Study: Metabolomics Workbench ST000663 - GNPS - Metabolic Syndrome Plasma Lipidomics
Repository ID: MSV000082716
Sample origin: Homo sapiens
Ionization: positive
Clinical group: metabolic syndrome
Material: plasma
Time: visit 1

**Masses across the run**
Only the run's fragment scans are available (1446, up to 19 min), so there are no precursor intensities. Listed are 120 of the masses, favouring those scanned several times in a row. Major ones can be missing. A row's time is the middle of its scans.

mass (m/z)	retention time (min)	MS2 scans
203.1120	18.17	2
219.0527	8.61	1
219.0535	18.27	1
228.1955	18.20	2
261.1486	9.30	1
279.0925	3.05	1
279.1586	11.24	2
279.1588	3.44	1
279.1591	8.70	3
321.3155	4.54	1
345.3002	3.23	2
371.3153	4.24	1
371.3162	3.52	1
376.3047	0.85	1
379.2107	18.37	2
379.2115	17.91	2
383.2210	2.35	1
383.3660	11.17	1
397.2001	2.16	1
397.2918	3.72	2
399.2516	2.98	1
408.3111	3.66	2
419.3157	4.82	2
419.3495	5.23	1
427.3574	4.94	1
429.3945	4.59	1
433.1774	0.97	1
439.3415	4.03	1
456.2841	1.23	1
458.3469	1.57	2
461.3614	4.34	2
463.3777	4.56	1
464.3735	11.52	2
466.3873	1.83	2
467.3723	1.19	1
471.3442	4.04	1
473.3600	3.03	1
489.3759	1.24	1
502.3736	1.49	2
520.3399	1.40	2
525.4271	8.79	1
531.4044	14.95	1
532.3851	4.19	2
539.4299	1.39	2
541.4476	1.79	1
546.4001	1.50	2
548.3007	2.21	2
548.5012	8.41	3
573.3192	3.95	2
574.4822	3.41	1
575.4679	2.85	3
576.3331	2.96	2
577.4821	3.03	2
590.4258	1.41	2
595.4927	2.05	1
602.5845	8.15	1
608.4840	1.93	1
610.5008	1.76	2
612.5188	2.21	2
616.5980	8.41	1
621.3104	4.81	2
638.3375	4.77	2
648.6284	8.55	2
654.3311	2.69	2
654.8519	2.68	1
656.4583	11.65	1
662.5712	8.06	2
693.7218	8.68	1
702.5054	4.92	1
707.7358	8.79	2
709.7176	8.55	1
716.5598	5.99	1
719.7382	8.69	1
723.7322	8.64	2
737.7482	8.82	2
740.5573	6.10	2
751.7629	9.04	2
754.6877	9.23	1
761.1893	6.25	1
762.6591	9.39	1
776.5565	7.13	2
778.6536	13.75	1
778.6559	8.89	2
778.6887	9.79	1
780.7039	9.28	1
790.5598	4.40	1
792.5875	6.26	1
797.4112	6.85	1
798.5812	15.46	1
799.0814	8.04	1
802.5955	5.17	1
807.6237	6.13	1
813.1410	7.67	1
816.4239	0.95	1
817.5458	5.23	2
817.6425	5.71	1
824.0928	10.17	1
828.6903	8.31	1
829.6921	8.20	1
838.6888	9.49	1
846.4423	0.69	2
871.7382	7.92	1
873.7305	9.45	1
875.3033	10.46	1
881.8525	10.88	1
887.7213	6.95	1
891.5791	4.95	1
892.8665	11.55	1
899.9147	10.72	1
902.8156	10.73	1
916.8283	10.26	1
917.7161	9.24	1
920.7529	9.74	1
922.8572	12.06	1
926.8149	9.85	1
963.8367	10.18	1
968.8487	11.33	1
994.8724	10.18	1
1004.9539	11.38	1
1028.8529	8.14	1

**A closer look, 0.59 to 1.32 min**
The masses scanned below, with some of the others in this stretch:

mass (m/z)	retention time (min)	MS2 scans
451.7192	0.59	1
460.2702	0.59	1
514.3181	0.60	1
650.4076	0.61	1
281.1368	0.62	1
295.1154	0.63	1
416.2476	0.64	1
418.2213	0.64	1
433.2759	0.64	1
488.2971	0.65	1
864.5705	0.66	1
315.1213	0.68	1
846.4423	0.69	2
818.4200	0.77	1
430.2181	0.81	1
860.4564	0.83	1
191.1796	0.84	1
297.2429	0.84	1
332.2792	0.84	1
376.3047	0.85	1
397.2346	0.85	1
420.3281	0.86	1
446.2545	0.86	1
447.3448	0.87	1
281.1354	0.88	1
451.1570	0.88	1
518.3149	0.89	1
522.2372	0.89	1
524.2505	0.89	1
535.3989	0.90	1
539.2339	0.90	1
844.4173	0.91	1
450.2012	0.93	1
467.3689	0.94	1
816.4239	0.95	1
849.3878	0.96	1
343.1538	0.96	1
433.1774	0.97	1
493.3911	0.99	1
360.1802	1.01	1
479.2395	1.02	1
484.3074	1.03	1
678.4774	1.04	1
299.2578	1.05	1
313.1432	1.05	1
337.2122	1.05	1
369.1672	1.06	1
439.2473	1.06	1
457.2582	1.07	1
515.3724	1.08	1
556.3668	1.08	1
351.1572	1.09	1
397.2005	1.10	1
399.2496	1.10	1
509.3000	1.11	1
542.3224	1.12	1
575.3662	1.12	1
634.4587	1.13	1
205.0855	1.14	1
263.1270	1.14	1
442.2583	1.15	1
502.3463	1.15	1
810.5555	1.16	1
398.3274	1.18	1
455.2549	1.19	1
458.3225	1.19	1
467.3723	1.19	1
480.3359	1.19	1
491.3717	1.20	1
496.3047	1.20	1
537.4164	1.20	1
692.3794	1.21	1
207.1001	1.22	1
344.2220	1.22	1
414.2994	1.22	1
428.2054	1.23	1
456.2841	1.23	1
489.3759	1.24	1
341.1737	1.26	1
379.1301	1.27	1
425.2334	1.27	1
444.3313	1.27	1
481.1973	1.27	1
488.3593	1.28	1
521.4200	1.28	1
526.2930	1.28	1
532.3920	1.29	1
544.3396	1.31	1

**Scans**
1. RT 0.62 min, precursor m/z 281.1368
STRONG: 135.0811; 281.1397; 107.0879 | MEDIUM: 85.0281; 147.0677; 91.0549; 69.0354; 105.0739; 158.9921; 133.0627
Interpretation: Tentative composition C15H21O5+. A better scan would help confirm this. Estimated probability 0.87.

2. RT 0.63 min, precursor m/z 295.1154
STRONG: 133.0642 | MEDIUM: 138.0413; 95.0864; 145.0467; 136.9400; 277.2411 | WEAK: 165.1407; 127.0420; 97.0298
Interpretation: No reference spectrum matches. Formula: undetermined. Neutral losses: C6H10O5 to 133.0642. Fragments with one fitting formula: 95.0864 C7H11+.

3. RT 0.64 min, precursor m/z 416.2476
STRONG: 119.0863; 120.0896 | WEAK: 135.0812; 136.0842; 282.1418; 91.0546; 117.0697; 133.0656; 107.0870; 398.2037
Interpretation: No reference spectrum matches. Formula: undetermined. Fragments with one fitting formula: 135.0812 C9H11O+, 119.0863 C9H11+.

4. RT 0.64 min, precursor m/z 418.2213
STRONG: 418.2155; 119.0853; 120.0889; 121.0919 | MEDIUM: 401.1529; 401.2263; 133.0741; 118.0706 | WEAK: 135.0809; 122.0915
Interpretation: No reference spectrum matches. Formula: undetermined. Fragments with one fitting formula: 135.0809 C9H11O+, 119.0853 C9H11+.

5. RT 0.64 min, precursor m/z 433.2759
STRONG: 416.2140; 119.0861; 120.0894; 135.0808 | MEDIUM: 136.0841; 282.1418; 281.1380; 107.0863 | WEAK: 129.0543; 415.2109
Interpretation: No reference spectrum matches. Formula: undetermined. Fragments with one fitting formula: 135.0808 C9H11O+, 119.0861 C9H11+, 107.0863 C8H11+.

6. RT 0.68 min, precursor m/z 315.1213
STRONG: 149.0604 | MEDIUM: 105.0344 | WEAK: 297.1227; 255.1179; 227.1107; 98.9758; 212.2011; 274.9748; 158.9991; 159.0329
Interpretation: [M+H]+ of C18H18O5; best candidate, uncertain: Diethylene glycol dibenzoate, O=C(OCCOCCOC(=O)c1ccccc1)c1ccccc1. A better scan would help confirm this. Estimated probability 0.55.
Structure candidates for C18H18O5 [M+H]+, most likely first: 55% Diethylene glycol dibenzoate, O=C(OCCOCCOC(=O)c1ccccc1)c1ccccc1; 45% not listed

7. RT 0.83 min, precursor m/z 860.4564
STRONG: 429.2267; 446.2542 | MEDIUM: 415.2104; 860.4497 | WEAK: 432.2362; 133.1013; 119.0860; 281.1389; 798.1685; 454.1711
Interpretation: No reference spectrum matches. Formula: undetermined. Fragments with one fitting formula: 133.1013 C10H13+, 119.0860 C9H11+.

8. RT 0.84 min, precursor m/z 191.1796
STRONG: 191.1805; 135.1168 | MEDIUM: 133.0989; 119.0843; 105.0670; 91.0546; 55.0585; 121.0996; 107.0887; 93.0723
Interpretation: Ion formula C14H23+; adduct and structure open. A better scan would help confirm this.

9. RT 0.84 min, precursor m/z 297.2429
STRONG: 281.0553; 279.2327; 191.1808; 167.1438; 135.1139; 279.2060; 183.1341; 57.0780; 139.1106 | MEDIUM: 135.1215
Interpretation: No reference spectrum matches. Formula: undetermined. Neutral losses: H2O to 279.2327. Fragments with one fitting formula: 167.1438 C11H19O+.

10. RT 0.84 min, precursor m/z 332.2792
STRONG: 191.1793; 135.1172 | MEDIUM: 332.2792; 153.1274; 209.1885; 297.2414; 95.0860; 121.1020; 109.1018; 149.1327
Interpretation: Assigned product ions: 297.2414 C18H33O3+, 153.1274 C10H17O+, 135.1172 C10H15+, 95.0860 C7H11+. Likely formula C18H34O4 ([M+NH4]+, ion C18H38NO4+). Estimated probability 0.75.
Structure candidates for C18H34O4 [M+NH4]+, most likely first: 49% CC(C)CC(C)(C#CC(C)(CC(C)C)OCCO)OCCO; 4% 2-(2-hydroxyethoxy)ethyl (Z)-tetradec-9-enoate, CCCCC=CCCCCCCCC(=O)OCCOCCO; 47% not listed

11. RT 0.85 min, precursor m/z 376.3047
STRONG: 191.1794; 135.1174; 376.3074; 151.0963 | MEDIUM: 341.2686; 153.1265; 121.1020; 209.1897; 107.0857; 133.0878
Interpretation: Assigned ions: 191.1794 C14H23+, 135.1174 C10H15+. Tentative composition C20H42NO5+. Estimated probability 0.75.

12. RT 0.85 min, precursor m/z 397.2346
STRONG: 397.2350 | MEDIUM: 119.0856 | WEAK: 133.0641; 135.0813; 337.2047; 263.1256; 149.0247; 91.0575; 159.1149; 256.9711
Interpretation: Tentative composition C20H38KO5+. This ion alone may not settle the call. Estimated probability 0.64.

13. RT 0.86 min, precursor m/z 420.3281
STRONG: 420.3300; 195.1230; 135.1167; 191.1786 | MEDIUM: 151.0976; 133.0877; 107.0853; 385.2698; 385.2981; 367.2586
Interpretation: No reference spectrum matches. Formula: undetermined. Fragments with one fitting formula: 135.1167 C10H15+, 107.0853 C8H11+.

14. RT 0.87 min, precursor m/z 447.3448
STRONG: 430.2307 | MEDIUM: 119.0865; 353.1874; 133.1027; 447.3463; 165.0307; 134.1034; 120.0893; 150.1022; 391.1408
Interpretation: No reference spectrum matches. Formula: undetermined. Fragments with one fitting formula: 150.1022 C8H12N3+, 119.0865 C9H11+.

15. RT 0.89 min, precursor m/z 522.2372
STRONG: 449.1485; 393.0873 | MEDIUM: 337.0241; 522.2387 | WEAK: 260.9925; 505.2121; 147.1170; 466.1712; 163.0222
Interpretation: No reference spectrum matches. Candidate ion formulas, none certain: C23H40NO10S+ 0.38.

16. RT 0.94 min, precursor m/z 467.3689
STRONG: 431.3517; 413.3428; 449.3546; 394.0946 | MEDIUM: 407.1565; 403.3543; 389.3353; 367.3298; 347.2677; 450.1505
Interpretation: Tentative composition C28H51O5+. A better scan would help confirm this.

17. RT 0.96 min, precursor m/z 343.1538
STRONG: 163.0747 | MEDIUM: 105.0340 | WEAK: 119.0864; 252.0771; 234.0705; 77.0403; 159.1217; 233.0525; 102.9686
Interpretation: Ion formula C20H23O5+; adduct and structure open. A better scan would help confirm this.

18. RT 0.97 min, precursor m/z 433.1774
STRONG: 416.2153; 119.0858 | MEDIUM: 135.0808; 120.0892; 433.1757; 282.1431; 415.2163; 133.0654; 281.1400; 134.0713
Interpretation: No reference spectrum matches. Formula: undetermined. Fragments with one fitting formula: 134.0713 C7H8N3+, 119.0858 C9H11+.

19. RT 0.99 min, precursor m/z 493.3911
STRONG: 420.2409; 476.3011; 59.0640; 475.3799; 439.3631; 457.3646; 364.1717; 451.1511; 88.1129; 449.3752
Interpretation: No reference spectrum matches. Formula: undetermined. Neutral losses: 3 H2O to 439.3631. Fragments with one fitting formula: 88.1129 C5H14N+.

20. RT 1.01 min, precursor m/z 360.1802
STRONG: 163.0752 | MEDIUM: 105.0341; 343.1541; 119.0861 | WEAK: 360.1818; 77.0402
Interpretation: Assigned product ions: 343.1541 C20H23O5+, 163.0752 C10H11O2+, 119.0861 C9H11+, 105.0341 C7H5O+. [M+NH4]+ of C20H22O5; a weak lead is Di(propylene glycol) dibenzoate, CC(COCC(C)OC(=O)c1ccccc1)OC(=O)c1ccccc1 or something close to it. Estimated probability 0.58.
Structure candidates for C20H22O5 [M+NH4]+, most likely first: 40% Di(propylene glycol) dibenzoate, CC(COCC(C)OC(=O)c1ccccc1)OC(=O)c1ccccc1; 8% 3-(3-benzoyloxypropoxy)propyl benzoate, O=C(OCCCOCCCOC(=O)c1ccccc1)c1ccccc1; 4% 2-(2-benzoyloxypropoxy)propyl benzoate, CC(COC(=O)c1ccccc1)OCC(C)OC(=O)c1ccccc1; 3% 2-(1-benzoyloxypropan-2-yloxy)propyl benzoate, CC(COC(=O)c1ccccc1)OC(C)COC(=O)c1ccccc1; 45% not listed

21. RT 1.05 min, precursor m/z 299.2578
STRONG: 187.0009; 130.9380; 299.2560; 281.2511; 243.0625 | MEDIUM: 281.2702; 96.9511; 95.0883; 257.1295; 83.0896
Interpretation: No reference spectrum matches. Formula: undetermined.

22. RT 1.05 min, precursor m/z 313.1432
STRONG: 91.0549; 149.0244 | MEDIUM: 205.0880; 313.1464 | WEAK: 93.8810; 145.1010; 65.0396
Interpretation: Peaks explained: 149.0244 C8H5O3+, 91.0549 C7H7+. Benzyl butyl phthalate, CCCCOC(=O)c1ccccc1C(=O)OCc1ccccc1 or a close isomer (C19H20O4, [M+H]+). Estimated probability 0.96. Class: Benzene and substituted derivatives.
Structure candidates for C19H20O4 [M+H]+, most likely first: 42% Benzyl butyl phthalate, CCCCOC(=O)c1ccccc1C(=O)OCc1ccccc1; 58% not listed

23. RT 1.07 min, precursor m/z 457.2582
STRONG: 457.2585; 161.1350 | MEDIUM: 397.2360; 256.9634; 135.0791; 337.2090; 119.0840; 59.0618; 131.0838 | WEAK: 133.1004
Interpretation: Ion formula C27H37O6+; adduct and structure open. This ion alone may not settle the call.

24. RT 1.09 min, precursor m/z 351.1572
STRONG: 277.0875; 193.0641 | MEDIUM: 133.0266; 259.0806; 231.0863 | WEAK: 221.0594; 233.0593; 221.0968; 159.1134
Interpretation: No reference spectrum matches. Candidate ion formulas, none certain: C14H27N2O6S+ 0.15.

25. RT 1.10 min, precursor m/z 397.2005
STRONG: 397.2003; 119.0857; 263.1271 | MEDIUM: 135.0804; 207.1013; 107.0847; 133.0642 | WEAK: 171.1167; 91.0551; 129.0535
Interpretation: Fragments: 263.1271 C15H19O4+, 135.0804 C9H11O+, 119.0857 C9H11+. Ion formula C24H29O5+; adduct and structure open. Estimated probability 0.94.
Structure candidates for C24H30O6 [M+H-H2O]+, most likely first: 21% Dimethyldibenzylidene sorbitol, Cc1ccc(C2OC3COC(c4ccc(C)c(C)c4)OC3C(C(O)CO)O2)cc1C; 4% Cc1ccc(C)c(C2OC3COC(c4cc(C)ccc4C)OC3C(C(O)CO)O2)c1; 75% not listed

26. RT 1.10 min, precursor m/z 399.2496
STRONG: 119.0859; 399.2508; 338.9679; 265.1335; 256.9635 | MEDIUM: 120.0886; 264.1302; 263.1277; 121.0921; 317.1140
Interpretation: Tentative composition C18H40O7P+. A better scan would help confirm this.

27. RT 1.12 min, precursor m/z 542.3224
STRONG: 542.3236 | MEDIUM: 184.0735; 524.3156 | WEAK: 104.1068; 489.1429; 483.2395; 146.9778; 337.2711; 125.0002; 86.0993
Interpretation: Tentative composition C28H49NO7P+. Estimated probability 0.57. Class: Glycerophospholipids.

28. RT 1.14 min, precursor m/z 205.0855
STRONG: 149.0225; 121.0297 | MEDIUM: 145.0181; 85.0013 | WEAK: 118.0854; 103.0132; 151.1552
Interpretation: Ion formula C12H13O3+; adduct and structure open. A better scan would help confirm this.

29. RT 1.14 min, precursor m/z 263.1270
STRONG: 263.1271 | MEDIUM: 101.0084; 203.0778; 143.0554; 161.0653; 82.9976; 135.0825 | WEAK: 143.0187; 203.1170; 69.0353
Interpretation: Tentative composition C15H19O4+. A better scan would help confirm this.

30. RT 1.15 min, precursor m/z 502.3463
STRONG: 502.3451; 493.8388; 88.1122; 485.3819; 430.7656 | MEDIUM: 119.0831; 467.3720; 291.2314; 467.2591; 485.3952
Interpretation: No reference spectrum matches. Formula: undetermined. Fragments with one fitting formula: 88.1122 C5H14N+.

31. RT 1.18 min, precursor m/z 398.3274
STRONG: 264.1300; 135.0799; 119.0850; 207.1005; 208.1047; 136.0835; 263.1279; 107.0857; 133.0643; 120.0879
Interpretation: Peaks explained: 135.0799 C9H11O+, 133.0643 C9H9O+, 119.0850 C9H11+, 107.0857 C8H11+. Tentative composition C23H44NO4+.

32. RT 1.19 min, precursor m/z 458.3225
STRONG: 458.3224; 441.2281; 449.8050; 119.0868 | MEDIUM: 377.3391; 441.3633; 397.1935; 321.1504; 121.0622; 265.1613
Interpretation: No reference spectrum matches. Formula: undetermined.

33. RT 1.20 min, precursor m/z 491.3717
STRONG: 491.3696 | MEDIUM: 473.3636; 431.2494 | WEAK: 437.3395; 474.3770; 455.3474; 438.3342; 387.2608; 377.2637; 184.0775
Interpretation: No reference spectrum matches. Formula: undetermined. Neutral losses: H2O to 473.3636.

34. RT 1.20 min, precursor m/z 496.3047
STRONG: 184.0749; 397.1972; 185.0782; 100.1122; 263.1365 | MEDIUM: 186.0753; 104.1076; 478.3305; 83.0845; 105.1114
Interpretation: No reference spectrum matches. Formula: undetermined. Fragments with one fitting formula: 104.1076 C5H14NO+, 100.1122 C6H14N+. Commonly read as 104.1076 (choline), though other structures fit.

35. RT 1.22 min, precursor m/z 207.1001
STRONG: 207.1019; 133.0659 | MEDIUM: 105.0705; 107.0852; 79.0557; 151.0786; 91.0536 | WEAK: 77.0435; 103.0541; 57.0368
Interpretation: Tentative composition C12H15O3+. This spectrum alone may not be enough to confirm it. Estimated probability 0.74.

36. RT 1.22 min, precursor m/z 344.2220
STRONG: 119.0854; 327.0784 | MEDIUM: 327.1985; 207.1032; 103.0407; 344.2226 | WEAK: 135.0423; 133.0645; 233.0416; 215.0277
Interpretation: Tentative composition C21H30NO3+. This ion alone may not settle the call. Estimated probability 0.61.

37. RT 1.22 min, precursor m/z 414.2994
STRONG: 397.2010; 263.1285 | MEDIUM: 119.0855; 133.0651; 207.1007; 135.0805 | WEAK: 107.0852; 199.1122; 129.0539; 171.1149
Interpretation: Peaks explained: 135.0805 C9H11O+, 133.0651 C9H9O+, 119.0855 C9H11+. Tentative composition C26H40NO3+. Some main peaks are unassigned, so the spectrum may be mixed.

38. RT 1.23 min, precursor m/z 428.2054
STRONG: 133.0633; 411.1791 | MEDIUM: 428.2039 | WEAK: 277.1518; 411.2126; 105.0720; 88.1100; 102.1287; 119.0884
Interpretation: Tentative composition C24H30NO6+. This ion alone may not settle the call.

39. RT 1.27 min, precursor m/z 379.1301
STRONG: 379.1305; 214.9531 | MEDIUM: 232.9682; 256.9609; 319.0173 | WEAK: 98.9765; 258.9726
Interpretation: Tentative composition C21H24KO4+. This ion alone may not settle the call.

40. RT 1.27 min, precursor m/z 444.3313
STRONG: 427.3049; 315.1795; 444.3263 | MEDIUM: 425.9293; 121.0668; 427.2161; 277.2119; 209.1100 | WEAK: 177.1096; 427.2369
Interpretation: [M+NH4]+ of C24H42O6; best candidate, uncertain: CC(C)(C)CC(C)(C)c1ccc(OCCOCCOCCOCCOCCO)cc1. Estimated probability 0.70. Class: Benzene and substituted derivatives. A better scan would help confirm this.
Structure candidates for C24H42O6 [M+NH4]+, most likely first: 70% CC(C)(C)CC(C)(C)c1ccc(OCCOCCOCCOCCOCCO)cc1; 3% CCCCCC(C)(C)c1ccc(OCCOCCOCCOCCOCCO)cc1; 27% not listed

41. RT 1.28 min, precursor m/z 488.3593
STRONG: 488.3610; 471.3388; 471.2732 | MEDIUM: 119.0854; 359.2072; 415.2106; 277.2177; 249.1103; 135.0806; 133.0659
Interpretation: Tentative composition C26H50NO7+. A better scan would help confirm this.

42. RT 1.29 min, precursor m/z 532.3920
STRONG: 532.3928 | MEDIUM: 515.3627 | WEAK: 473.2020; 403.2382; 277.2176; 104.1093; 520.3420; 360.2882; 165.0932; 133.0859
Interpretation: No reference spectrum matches. Formula: undetermined.

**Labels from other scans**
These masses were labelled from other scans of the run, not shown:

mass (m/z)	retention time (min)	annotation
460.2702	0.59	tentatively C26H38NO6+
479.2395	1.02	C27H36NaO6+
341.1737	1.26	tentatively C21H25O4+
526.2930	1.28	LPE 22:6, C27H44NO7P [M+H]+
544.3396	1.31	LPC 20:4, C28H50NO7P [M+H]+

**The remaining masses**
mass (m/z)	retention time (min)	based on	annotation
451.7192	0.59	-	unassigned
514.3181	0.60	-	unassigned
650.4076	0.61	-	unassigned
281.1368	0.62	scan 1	tentatively C15H21O5+
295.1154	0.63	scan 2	unassigned
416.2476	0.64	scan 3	unassigned
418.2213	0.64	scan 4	unassigned
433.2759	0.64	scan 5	unassigned
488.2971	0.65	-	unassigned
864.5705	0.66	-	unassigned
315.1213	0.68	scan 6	tentatively Diethylene glycol dibenzoate, C18H18O5 [M+H]+, usually a lab contaminant
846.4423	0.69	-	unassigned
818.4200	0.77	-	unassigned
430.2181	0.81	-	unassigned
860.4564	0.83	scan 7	unassigned
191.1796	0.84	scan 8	probably C14H23+
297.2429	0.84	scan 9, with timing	probably [M+H-H2O]+ of the molecule that gives 332.2792 (C18H34O4)
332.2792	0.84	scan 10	probably C18H34O4 [M+NH4]+
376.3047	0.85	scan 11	tentatively C20H42NO5+
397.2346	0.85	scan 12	tentatively C20H38KO5+
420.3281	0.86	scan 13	unassigned
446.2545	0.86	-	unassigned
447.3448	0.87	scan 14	unassigned
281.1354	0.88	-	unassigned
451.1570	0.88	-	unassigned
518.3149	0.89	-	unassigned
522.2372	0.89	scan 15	unassigned
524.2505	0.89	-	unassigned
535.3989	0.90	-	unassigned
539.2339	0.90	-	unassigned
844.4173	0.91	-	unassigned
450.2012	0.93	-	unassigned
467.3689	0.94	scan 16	tentatively C28H51O5+
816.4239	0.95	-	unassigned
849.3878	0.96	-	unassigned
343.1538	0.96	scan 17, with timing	probably [M+H]+ of the molecule that gives 360.1802 (tentatively Di(propylene glycol) dibenzoate or an isomer), usually a lab contaminant
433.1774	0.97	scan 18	unassigned
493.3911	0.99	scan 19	unassigned
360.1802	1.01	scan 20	tentatively Di(propylene glycol) dibenzoate or an isomer, C20H22O5 [M+NH4]+, usually a lab contaminant
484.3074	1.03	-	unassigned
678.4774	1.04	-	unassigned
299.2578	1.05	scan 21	unassigned
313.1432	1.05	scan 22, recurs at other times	Benzyl butyl phthalate or an isomer, C19H20O4 [M+H]+, usually a lab contaminant (perhaps background, or a peak's tail)
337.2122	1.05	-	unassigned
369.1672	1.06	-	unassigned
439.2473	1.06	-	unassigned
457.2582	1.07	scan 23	probably C27H37O6+
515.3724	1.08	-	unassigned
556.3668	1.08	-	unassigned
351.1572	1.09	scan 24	unassigned
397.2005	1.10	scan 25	C24H29O5+
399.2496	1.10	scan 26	tentatively C18H40O7P+
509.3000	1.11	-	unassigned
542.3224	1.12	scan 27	tentatively C28H49NO7P+
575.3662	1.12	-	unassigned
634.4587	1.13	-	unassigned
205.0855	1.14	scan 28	probably C12H13O3+
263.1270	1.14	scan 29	tentatively C15H19O4+
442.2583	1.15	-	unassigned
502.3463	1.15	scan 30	unassigned
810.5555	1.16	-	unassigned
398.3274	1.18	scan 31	tentatively C23H44NO4+
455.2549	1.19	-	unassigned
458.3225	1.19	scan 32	unassigned
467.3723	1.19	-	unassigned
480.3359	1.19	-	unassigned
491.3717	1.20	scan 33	unassigned
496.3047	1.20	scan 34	unassigned
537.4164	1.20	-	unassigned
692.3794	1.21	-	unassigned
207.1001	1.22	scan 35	tentatively C12H15O3+
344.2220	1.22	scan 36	tentatively C21H30NO3+
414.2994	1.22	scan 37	tentatively C26H40NO3+ (the spectrum may be mixed)
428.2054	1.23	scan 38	tentatively C24H30NO6+
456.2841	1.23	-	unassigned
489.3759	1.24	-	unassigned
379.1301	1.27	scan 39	tentatively C21H24KO4+
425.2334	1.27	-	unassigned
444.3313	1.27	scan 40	tentatively CC(C)(C)CC(C)(C)c1ccc(OCCOCCOCCOCCOCCO)cc1, C24H42O6 [M+NH4]+, usually a lab contaminant
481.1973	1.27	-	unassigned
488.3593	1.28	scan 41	tentatively C26H50NO7+
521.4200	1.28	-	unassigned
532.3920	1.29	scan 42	unassigned

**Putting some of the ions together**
- At 0.84 min, 2 masses probably come from one molecule, C18H34O4: 332.2792 [M+NH4]+ and 297.2429 [M+H-H2O]+.
- At 1.01 min, 2 masses probably come from one molecule, tentatively Di(propylene glycol) dibenzoate or an isomer (C20H22O5), usually a lab contaminant: 360.1802 [M+NH4]+ and 343.1538 [M+H]+.